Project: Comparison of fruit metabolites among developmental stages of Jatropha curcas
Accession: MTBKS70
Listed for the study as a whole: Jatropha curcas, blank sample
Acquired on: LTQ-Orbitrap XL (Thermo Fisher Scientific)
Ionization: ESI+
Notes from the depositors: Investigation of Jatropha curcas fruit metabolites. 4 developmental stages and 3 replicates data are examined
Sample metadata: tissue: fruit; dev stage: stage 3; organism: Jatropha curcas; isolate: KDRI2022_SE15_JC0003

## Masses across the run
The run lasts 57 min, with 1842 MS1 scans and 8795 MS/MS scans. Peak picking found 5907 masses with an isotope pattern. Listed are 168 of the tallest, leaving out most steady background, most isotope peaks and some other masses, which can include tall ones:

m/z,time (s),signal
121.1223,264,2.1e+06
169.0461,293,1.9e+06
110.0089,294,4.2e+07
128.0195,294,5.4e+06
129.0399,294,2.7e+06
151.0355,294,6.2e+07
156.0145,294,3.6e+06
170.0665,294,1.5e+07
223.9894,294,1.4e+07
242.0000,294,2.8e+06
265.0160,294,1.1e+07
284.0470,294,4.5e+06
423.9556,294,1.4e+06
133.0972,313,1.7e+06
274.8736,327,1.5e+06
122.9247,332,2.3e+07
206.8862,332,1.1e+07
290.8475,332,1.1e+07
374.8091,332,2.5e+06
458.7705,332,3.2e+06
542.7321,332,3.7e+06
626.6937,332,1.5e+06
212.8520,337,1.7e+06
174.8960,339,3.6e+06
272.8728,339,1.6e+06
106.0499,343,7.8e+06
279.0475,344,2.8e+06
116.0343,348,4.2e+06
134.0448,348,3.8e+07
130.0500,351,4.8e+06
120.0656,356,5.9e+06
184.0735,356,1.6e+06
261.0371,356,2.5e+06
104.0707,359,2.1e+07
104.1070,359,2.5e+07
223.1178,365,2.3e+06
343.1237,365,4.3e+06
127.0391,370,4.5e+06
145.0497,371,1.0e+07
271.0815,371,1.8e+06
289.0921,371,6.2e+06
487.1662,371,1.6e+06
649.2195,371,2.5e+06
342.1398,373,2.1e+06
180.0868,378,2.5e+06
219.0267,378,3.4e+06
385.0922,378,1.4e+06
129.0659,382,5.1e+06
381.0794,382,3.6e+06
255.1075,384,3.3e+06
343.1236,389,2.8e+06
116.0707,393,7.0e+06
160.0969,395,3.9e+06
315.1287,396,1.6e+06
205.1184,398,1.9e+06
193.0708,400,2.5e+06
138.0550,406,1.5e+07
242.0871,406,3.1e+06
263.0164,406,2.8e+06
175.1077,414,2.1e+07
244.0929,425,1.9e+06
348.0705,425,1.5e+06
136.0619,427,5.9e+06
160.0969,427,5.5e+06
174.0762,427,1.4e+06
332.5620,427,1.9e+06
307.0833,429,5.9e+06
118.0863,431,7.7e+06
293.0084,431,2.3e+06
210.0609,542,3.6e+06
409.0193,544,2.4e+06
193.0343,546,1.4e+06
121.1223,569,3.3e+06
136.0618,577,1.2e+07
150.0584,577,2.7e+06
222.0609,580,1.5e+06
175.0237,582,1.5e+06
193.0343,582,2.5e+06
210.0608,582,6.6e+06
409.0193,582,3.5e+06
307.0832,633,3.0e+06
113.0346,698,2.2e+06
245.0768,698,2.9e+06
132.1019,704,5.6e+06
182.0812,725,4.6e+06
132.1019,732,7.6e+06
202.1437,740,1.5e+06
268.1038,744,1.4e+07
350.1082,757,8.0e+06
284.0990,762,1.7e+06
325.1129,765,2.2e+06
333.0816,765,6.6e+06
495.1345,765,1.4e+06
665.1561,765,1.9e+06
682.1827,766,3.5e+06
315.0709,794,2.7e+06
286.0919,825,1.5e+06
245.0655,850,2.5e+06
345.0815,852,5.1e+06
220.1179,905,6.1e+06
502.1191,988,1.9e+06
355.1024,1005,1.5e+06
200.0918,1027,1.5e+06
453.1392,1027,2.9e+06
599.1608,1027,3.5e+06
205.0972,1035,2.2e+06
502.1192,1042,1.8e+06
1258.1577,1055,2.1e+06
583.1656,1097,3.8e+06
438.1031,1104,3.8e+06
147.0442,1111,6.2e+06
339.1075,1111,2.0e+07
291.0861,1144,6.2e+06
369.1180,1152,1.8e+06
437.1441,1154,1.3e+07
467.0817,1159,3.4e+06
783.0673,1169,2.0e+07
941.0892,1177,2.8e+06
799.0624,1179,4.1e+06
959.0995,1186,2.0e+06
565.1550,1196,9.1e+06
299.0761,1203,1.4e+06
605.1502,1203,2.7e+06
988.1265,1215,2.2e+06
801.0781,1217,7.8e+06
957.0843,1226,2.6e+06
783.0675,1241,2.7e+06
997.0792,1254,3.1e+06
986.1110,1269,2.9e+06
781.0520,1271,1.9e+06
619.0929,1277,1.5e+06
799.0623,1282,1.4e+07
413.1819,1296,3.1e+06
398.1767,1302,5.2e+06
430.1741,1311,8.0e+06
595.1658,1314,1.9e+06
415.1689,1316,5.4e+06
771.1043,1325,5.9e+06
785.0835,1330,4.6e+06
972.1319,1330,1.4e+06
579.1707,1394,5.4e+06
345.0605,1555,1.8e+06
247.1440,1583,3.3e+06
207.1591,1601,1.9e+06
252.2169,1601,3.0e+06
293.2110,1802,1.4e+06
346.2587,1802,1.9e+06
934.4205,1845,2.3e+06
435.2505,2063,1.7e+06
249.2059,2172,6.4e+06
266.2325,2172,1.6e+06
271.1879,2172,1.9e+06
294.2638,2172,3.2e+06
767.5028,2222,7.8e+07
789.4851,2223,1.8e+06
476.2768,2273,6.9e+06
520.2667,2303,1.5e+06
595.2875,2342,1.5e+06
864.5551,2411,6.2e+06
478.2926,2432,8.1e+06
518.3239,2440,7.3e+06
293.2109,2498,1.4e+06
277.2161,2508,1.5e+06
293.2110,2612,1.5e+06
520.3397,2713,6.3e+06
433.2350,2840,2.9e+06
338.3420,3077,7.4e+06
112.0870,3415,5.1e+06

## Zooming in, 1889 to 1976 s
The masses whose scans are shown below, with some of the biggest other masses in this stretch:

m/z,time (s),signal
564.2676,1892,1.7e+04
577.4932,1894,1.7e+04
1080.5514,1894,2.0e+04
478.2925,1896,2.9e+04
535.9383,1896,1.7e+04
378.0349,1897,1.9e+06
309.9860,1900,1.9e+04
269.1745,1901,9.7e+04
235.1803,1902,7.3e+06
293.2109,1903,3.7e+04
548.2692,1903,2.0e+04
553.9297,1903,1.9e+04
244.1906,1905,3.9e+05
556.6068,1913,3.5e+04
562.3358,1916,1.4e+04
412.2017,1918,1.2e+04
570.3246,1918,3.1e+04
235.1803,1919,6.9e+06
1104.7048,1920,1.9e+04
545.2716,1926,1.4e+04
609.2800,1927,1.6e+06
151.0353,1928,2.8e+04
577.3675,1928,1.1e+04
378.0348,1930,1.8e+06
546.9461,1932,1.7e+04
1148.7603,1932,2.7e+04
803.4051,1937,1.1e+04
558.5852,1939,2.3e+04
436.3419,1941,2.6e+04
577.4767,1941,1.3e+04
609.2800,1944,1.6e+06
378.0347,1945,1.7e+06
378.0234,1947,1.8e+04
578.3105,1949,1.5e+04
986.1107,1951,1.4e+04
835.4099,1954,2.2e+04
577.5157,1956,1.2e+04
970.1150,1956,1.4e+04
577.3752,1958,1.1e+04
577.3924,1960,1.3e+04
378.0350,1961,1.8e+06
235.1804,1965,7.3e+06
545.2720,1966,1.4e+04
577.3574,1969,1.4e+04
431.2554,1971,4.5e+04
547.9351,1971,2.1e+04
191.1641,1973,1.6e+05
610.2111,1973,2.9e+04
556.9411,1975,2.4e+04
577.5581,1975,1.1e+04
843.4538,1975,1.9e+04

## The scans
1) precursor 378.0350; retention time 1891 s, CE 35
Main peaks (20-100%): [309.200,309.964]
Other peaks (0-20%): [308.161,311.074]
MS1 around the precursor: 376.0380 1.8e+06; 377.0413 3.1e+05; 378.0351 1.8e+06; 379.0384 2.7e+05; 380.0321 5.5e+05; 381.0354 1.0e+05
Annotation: Reads as inorganic or metal-containing ion. This scan alone may not settle the call.

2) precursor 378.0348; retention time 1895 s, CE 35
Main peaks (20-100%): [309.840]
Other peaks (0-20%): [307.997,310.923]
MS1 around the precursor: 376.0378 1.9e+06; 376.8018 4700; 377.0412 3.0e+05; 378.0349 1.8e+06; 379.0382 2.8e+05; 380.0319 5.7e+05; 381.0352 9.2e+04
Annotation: Reads as inorganic or metal-containing ion. This scan alone may not settle the call.

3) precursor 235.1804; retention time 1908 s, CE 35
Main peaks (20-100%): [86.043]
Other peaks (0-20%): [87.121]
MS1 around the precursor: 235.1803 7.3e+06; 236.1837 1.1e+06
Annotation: Best ion formula, uncertain: C14H23N2O+. Some main peaks are unassigned, so the spectrum may be mixed.

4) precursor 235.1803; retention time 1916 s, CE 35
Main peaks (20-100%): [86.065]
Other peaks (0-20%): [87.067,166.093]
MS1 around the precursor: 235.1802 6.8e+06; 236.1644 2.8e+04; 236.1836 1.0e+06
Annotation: Best ion formula, uncertain: C14H23N2O+. Some main peaks are unassigned, so the spectrum may be mixed.

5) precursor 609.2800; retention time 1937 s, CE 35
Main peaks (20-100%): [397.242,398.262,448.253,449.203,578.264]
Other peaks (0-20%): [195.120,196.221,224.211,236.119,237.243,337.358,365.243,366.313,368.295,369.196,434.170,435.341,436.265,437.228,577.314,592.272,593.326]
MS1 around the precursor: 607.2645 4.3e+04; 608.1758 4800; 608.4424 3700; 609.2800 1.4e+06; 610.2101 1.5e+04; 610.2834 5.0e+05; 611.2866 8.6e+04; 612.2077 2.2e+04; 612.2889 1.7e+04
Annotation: Best ion formula, uncertain: C33H41N2O9+. This scan alone may not settle the call.

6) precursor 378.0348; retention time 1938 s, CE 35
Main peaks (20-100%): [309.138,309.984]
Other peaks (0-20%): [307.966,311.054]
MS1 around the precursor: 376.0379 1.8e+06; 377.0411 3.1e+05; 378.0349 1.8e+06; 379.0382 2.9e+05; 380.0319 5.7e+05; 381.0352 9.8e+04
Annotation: Reads as inorganic or metal-containing ion.

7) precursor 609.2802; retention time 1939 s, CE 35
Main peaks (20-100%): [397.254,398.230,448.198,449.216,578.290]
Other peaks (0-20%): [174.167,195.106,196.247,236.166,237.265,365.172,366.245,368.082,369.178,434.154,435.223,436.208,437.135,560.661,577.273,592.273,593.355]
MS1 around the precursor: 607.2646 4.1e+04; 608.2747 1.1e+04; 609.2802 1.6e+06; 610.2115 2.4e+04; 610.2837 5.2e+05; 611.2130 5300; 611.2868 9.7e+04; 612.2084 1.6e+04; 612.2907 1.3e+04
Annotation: [M+H]+ of C33H40N2O9; best candidate, uncertain: Reserpine, COC(=O)C1C2CC3c4[nH]c5cc(OC)ccc5c4CCN3CC2CC(OC(=O)c2cc(OC)c(OC)c(OC)c2)C1OC. This scan alone may not settle the call.
Structure candidates for C33H40N2O9 [M+H]+, most likely first: 0.58 Reserpine, COC(=O)C1C2CC3c4[nH]c5cc(OC)ccc5c4CCN3CC2CC(OC(=O)c2cc(OC)c(OC)c(OC)c2)C1OC; 0.08 Methoserpidine, COC(=O)C1C2CC3c4[nH]c5ccc(OC)cc5c4CCN3CC2CC(OC(=O)c2cc(OC)c(OC)c(OC)c2)C1OC; 0.34 other
Peaks: m/z 449.216 C24H33O8+; m/z 448.198 C23H30NO8+; m/z 437.135 C23H21N2O7+; m/z 366.245 C24H32NO2+; m/z 236.166 C14H22NO2+

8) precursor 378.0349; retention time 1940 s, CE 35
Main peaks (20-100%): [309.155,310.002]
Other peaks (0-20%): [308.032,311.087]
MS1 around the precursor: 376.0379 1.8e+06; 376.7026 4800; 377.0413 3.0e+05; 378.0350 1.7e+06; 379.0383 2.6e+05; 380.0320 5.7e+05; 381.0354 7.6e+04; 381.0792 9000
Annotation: Reads as inorganic or metal-containing ion. This scan alone may not settle the call.

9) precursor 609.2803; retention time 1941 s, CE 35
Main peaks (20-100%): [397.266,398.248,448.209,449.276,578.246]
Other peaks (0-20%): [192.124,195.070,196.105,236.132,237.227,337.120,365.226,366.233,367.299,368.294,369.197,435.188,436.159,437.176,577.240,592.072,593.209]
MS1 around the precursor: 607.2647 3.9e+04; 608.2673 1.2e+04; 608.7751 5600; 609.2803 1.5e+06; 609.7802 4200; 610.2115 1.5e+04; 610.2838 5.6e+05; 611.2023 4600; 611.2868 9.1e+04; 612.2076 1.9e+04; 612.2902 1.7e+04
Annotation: [M+H]+ of C33H40N2O9; a weak lead is Reserpine, COC(=O)C1C2CC3c4[nH]c5cc(OC)ccc5c4CCN3CC2CC(OC(=O)c2cc(OC)c(OC)c(OC)c2)C1OC or something close to it. This scan alone may not settle the call.
Structure candidates for C33H40N2O9 [M+H]+, most likely first: 0.20 Reserpine, COC(=O)C1C2CC3c4[nH]c5cc(OC)ccc5c4CCN3CC2CC(OC(=O)c2cc(OC)c(OC)c(OC)c2)C1OC; 0.07 Methoserpidine, COC(=O)C1C2CC3c4[nH]c5ccc(OC)cc5c4CCN3CC2CC(OC(=O)c2cc(OC)c(OC)c(OC)c2)C1OC; 0.73 other
Peaks: m/z 436.159 C21H26NO9+; m/z 398.248 C28H32NO+; m/z 369.197 C25H25N2O+

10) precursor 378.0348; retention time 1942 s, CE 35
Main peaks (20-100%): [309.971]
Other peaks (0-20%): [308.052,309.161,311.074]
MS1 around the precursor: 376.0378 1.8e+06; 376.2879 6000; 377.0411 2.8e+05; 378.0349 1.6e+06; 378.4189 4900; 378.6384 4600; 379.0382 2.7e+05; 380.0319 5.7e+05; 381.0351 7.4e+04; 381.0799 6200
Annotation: Reads as inorganic or metal-containing ion. This scan alone may not settle the call.

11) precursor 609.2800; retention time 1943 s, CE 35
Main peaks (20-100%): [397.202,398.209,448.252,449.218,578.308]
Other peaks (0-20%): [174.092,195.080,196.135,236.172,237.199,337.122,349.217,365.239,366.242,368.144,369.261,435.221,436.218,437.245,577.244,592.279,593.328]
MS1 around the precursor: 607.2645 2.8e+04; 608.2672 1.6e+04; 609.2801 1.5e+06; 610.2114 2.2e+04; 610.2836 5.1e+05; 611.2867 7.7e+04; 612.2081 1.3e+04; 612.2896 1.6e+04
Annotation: [M+H]+ of C33H40N2O9; best candidate, uncertain: Reserpine, COC(=O)C1C2CC3c4[nH]c5cc(OC)ccc5c4CCN3CC2CC(OC(=O)c2cc(OC)c(OC)c(OC)c2)C1OC. This scan alone may not settle the call.
Structure candidates for C33H40N2O9 [M+H]+, most likely first: 0.58 Reserpine, COC(=O)C1C2CC3c4[nH]c5cc(OC)ccc5c4CCN3CC2CC(OC(=O)c2cc(OC)c(OC)c(OC)c2)C1OC; 0.08 Methoserpidine, COC(=O)C1C2CC3c4[nH]c5ccc(OC)cc5c4CCN3CC2CC(OC(=O)c2cc(OC)c(OC)c(OC)c2)C1OC; 0.34 other
Peaks: m/z 397.202 C24H29O5+; m/z 366.242 C24H32NO2+; m/z 196.135 C11H18NO2+; m/z 195.080 C14H11O+

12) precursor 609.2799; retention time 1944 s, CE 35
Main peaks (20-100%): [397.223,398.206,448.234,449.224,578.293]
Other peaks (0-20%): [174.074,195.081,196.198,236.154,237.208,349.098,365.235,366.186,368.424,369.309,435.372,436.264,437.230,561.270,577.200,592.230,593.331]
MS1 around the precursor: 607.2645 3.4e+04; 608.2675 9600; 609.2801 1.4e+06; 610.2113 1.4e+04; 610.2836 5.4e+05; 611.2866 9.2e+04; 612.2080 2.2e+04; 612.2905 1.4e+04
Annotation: [M+H]+ of C33H40N2O9; best candidate, uncertain: Reserpine, COC(=O)C1C2CC3c4[nH]c5cc(OC)ccc5c4CCN3CC2CC(OC(=O)c2cc(OC)c(OC)c(OC)c2)C1OC. This scan alone may not settle the call.
Structure candidates for C33H40N2O9 [M+H]+, most likely first: 0.58 Reserpine, COC(=O)C1C2CC3c4[nH]c5cc(OC)ccc5c4CCN3CC2CC(OC(=O)c2cc(OC)c(OC)c(OC)c2)C1OC; 0.08 Methoserpidine, COC(=O)C1C2CC3c4[nH]c5ccc(OC)cc5c4CCN3CC2CC(OC(=O)c2cc(OC)c(OC)c(OC)c2)C1OC; 0.34 other
Peaks: m/z 448.234 C24H34NO7+; m/z 436.264 C31H34NO+; m/z 397.223 C21H33O7+; m/z 366.186 C26H24NO+; m/z 195.081 C14H11O+

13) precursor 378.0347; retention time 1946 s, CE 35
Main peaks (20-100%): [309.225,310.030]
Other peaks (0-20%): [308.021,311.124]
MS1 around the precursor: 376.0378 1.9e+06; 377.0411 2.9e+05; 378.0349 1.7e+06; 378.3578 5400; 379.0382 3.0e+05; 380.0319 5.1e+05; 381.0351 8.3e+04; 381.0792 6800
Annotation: Reads as inorganic or metal-containing ion. This scan alone may not settle the call.

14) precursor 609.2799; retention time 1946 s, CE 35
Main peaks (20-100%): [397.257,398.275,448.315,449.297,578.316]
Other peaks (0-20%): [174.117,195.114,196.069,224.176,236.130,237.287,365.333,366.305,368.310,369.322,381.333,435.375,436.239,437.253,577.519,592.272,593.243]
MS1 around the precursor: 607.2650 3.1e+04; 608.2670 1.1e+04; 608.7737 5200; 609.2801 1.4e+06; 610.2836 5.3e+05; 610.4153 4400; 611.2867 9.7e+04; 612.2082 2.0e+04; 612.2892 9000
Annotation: [M+H]+ of C33H40N2O9; best candidate, uncertain: Reserpine, COC(=O)C1C2CC3c4[nH]c5cc(OC)ccc5c4CCN3CC2CC(OC(=O)c2cc(OC)c(OC)c(OC)c2)C1OC. This scan alone may not settle the call.
Structure candidates for C33H40N2O9 [M+H]+, most likely first: 0.58 Reserpine, COC(=O)C1C2CC3c4[nH]c5cc(OC)ccc5c4CCN3CC2CC(OC(=O)c2cc(OC)c(OC)c(OC)c2)C1OC; 0.08 Methoserpidine, COC(=O)C1C2CC3c4[nH]c5ccc(OC)cc5c4CCN3CC2CC(OC(=O)c2cc(OC)c(OC)c(OC)c2)C1OC; 0.34 other
Peaks: m/z 236.130 C13H18NO3+; m/z 195.114 C10H15N2O2+

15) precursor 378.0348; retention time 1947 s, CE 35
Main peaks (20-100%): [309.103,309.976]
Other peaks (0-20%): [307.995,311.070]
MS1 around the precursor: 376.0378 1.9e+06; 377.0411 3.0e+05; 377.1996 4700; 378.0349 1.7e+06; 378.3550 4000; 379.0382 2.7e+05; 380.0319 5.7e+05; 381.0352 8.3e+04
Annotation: Reads as inorganic or metal-containing ion. This scan alone may not settle the call.

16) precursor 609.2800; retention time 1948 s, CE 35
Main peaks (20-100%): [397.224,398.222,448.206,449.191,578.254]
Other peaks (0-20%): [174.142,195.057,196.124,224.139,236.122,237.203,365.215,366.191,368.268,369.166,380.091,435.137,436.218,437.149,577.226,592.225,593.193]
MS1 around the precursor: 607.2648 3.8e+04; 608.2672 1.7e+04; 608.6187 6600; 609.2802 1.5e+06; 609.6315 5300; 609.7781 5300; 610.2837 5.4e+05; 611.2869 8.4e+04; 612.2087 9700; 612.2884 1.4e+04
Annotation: [M+H]+ of C33H40N2O9; a weak lead is Reserpine, COC(=O)C1C2CC3c4[nH]c5cc(OC)ccc5c4CCN3CC2CC(OC(=O)c2cc(OC)c(OC)c(OC)c2)C1OC or something close to it. This scan alone may not settle the call.
Structure candidates for C33H40N2O9 [M+H]+, most likely first: 0.20 Reserpine, COC(=O)C1C2CC3c4[nH]c5cc(OC)ccc5c4CCN3CC2CC(OC(=O)c2cc(OC)c(OC)c(OC)c2)C1OC; 0.07 Methoserpidine, COC(=O)C1C2CC3c4[nH]c5ccc(OC)cc5c4CCN3CC2CC(OC(=O)c2cc(OC)c(OC)c(OC)c2)C1OC; 0.73 other
Peaks: m/z 449.191 C22H29N2O8+; m/z 366.191 C19H28NO6+; m/z 365.215 C17H33O8+; m/z 195.057 C12H7N2O+

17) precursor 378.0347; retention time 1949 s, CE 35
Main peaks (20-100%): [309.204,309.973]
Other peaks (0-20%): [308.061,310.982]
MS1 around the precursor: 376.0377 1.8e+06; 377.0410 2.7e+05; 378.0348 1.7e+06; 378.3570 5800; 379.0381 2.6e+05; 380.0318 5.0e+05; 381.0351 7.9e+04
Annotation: Reads as inorganic or metal-containing ion. This scan alone may not settle the call.

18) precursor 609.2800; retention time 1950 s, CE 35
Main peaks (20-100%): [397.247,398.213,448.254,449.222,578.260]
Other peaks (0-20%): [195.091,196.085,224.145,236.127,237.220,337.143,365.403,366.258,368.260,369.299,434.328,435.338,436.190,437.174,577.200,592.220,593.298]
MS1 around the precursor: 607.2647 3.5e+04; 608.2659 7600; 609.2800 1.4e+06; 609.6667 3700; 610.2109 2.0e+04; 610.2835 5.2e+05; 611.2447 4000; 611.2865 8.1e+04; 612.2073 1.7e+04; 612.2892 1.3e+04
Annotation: [M+H]+ of C33H40N2O9; best candidate, uncertain: Reserpine, COC(=O)C1C2CC3c4[nH]c5cc(OC)ccc5c4CCN3CC2CC(OC(=O)c2cc(OC)c(OC)c(OC)c2)C1OC. This scan alone may not settle the call.
Structure candidates for C33H40N2O9 [M+H]+, most likely first: 0.58 Reserpine, COC(=O)C1C2CC3c4[nH]c5cc(OC)ccc5c4CCN3CC2CC(OC(=O)c2cc(OC)c(OC)c(OC)c2)C1OC; 0.08 Methoserpidine, COC(=O)C1C2CC3c4[nH]c5ccc(OC)cc5c4CCN3CC2CC(OC(=O)c2cc(OC)c(OC)c(OC)c2)C1OC; 0.34 other
Peaks: m/z 449.222 C30H29N2O2+; m/z 437.174 C24H25N2O6+; m/z 398.213 C27H28NO2+; m/z 368.260 C24H34NO2+; m/z 236.127 C13H18NO3+; m/z 195.091 C13H11N2+

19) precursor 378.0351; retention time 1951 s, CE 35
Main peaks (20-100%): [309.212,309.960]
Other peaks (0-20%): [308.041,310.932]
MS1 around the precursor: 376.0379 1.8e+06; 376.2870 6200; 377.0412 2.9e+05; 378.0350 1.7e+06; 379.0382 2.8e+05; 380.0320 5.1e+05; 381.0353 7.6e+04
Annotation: Reads as inorganic or metal-containing ion. This scan alone may not settle the call.

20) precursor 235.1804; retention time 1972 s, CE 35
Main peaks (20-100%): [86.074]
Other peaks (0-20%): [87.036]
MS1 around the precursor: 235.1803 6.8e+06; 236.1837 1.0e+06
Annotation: Best ion formula, uncertain: C14H23N2O+.

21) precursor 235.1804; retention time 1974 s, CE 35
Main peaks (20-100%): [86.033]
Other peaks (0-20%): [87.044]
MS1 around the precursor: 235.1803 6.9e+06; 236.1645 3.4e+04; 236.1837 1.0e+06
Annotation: Best ion formula, uncertain: C14H23N2O+. Some main peaks are unassigned, so the spectrum may be mixed.

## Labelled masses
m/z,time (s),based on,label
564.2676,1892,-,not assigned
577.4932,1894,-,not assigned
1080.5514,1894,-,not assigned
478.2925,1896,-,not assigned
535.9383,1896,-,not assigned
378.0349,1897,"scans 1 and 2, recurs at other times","probably an inorganic or metal-containing ion (perhaps background, or a peak's tail)"
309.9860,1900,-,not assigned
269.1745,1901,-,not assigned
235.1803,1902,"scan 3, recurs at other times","tentatively C14H23N2O+ (the spectrum may be mixed) (perhaps background, or a peak's tail)"
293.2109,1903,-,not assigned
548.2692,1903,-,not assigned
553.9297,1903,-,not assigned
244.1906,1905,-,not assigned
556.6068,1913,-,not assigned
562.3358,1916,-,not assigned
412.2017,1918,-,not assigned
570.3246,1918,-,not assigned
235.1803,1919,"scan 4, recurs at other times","tentatively C14H23N2O+ (the spectrum may be mixed) (perhaps background, or a peak's tail)"
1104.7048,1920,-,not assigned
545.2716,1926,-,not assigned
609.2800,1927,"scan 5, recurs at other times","tentatively C33H41N2O9+ (perhaps background, or a peak's tail)"
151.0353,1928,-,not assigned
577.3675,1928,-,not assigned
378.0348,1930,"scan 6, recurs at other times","probably an inorganic or metal-containing ion (perhaps background, or a peak's tail)"
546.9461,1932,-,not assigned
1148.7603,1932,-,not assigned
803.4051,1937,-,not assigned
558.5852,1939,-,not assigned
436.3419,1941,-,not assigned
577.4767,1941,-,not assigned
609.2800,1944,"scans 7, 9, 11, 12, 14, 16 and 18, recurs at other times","tentatively Reserpine, C33H40N2O9 [M+H]+, often an added standard (perhaps background, or a peak's tail)"
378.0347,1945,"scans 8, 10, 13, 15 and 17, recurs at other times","probably an inorganic or metal-containing ion (perhaps background, or a peak's tail)"
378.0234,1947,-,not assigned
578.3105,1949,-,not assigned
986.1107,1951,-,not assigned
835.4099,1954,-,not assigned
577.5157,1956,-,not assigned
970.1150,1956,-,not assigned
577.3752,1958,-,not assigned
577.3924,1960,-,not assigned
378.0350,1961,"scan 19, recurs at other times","probably an inorganic or metal-containing ion (perhaps background, or a peak's tail)"
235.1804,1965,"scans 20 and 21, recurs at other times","tentatively C14H23N2O+ (perhaps background, or a peak's tail)"
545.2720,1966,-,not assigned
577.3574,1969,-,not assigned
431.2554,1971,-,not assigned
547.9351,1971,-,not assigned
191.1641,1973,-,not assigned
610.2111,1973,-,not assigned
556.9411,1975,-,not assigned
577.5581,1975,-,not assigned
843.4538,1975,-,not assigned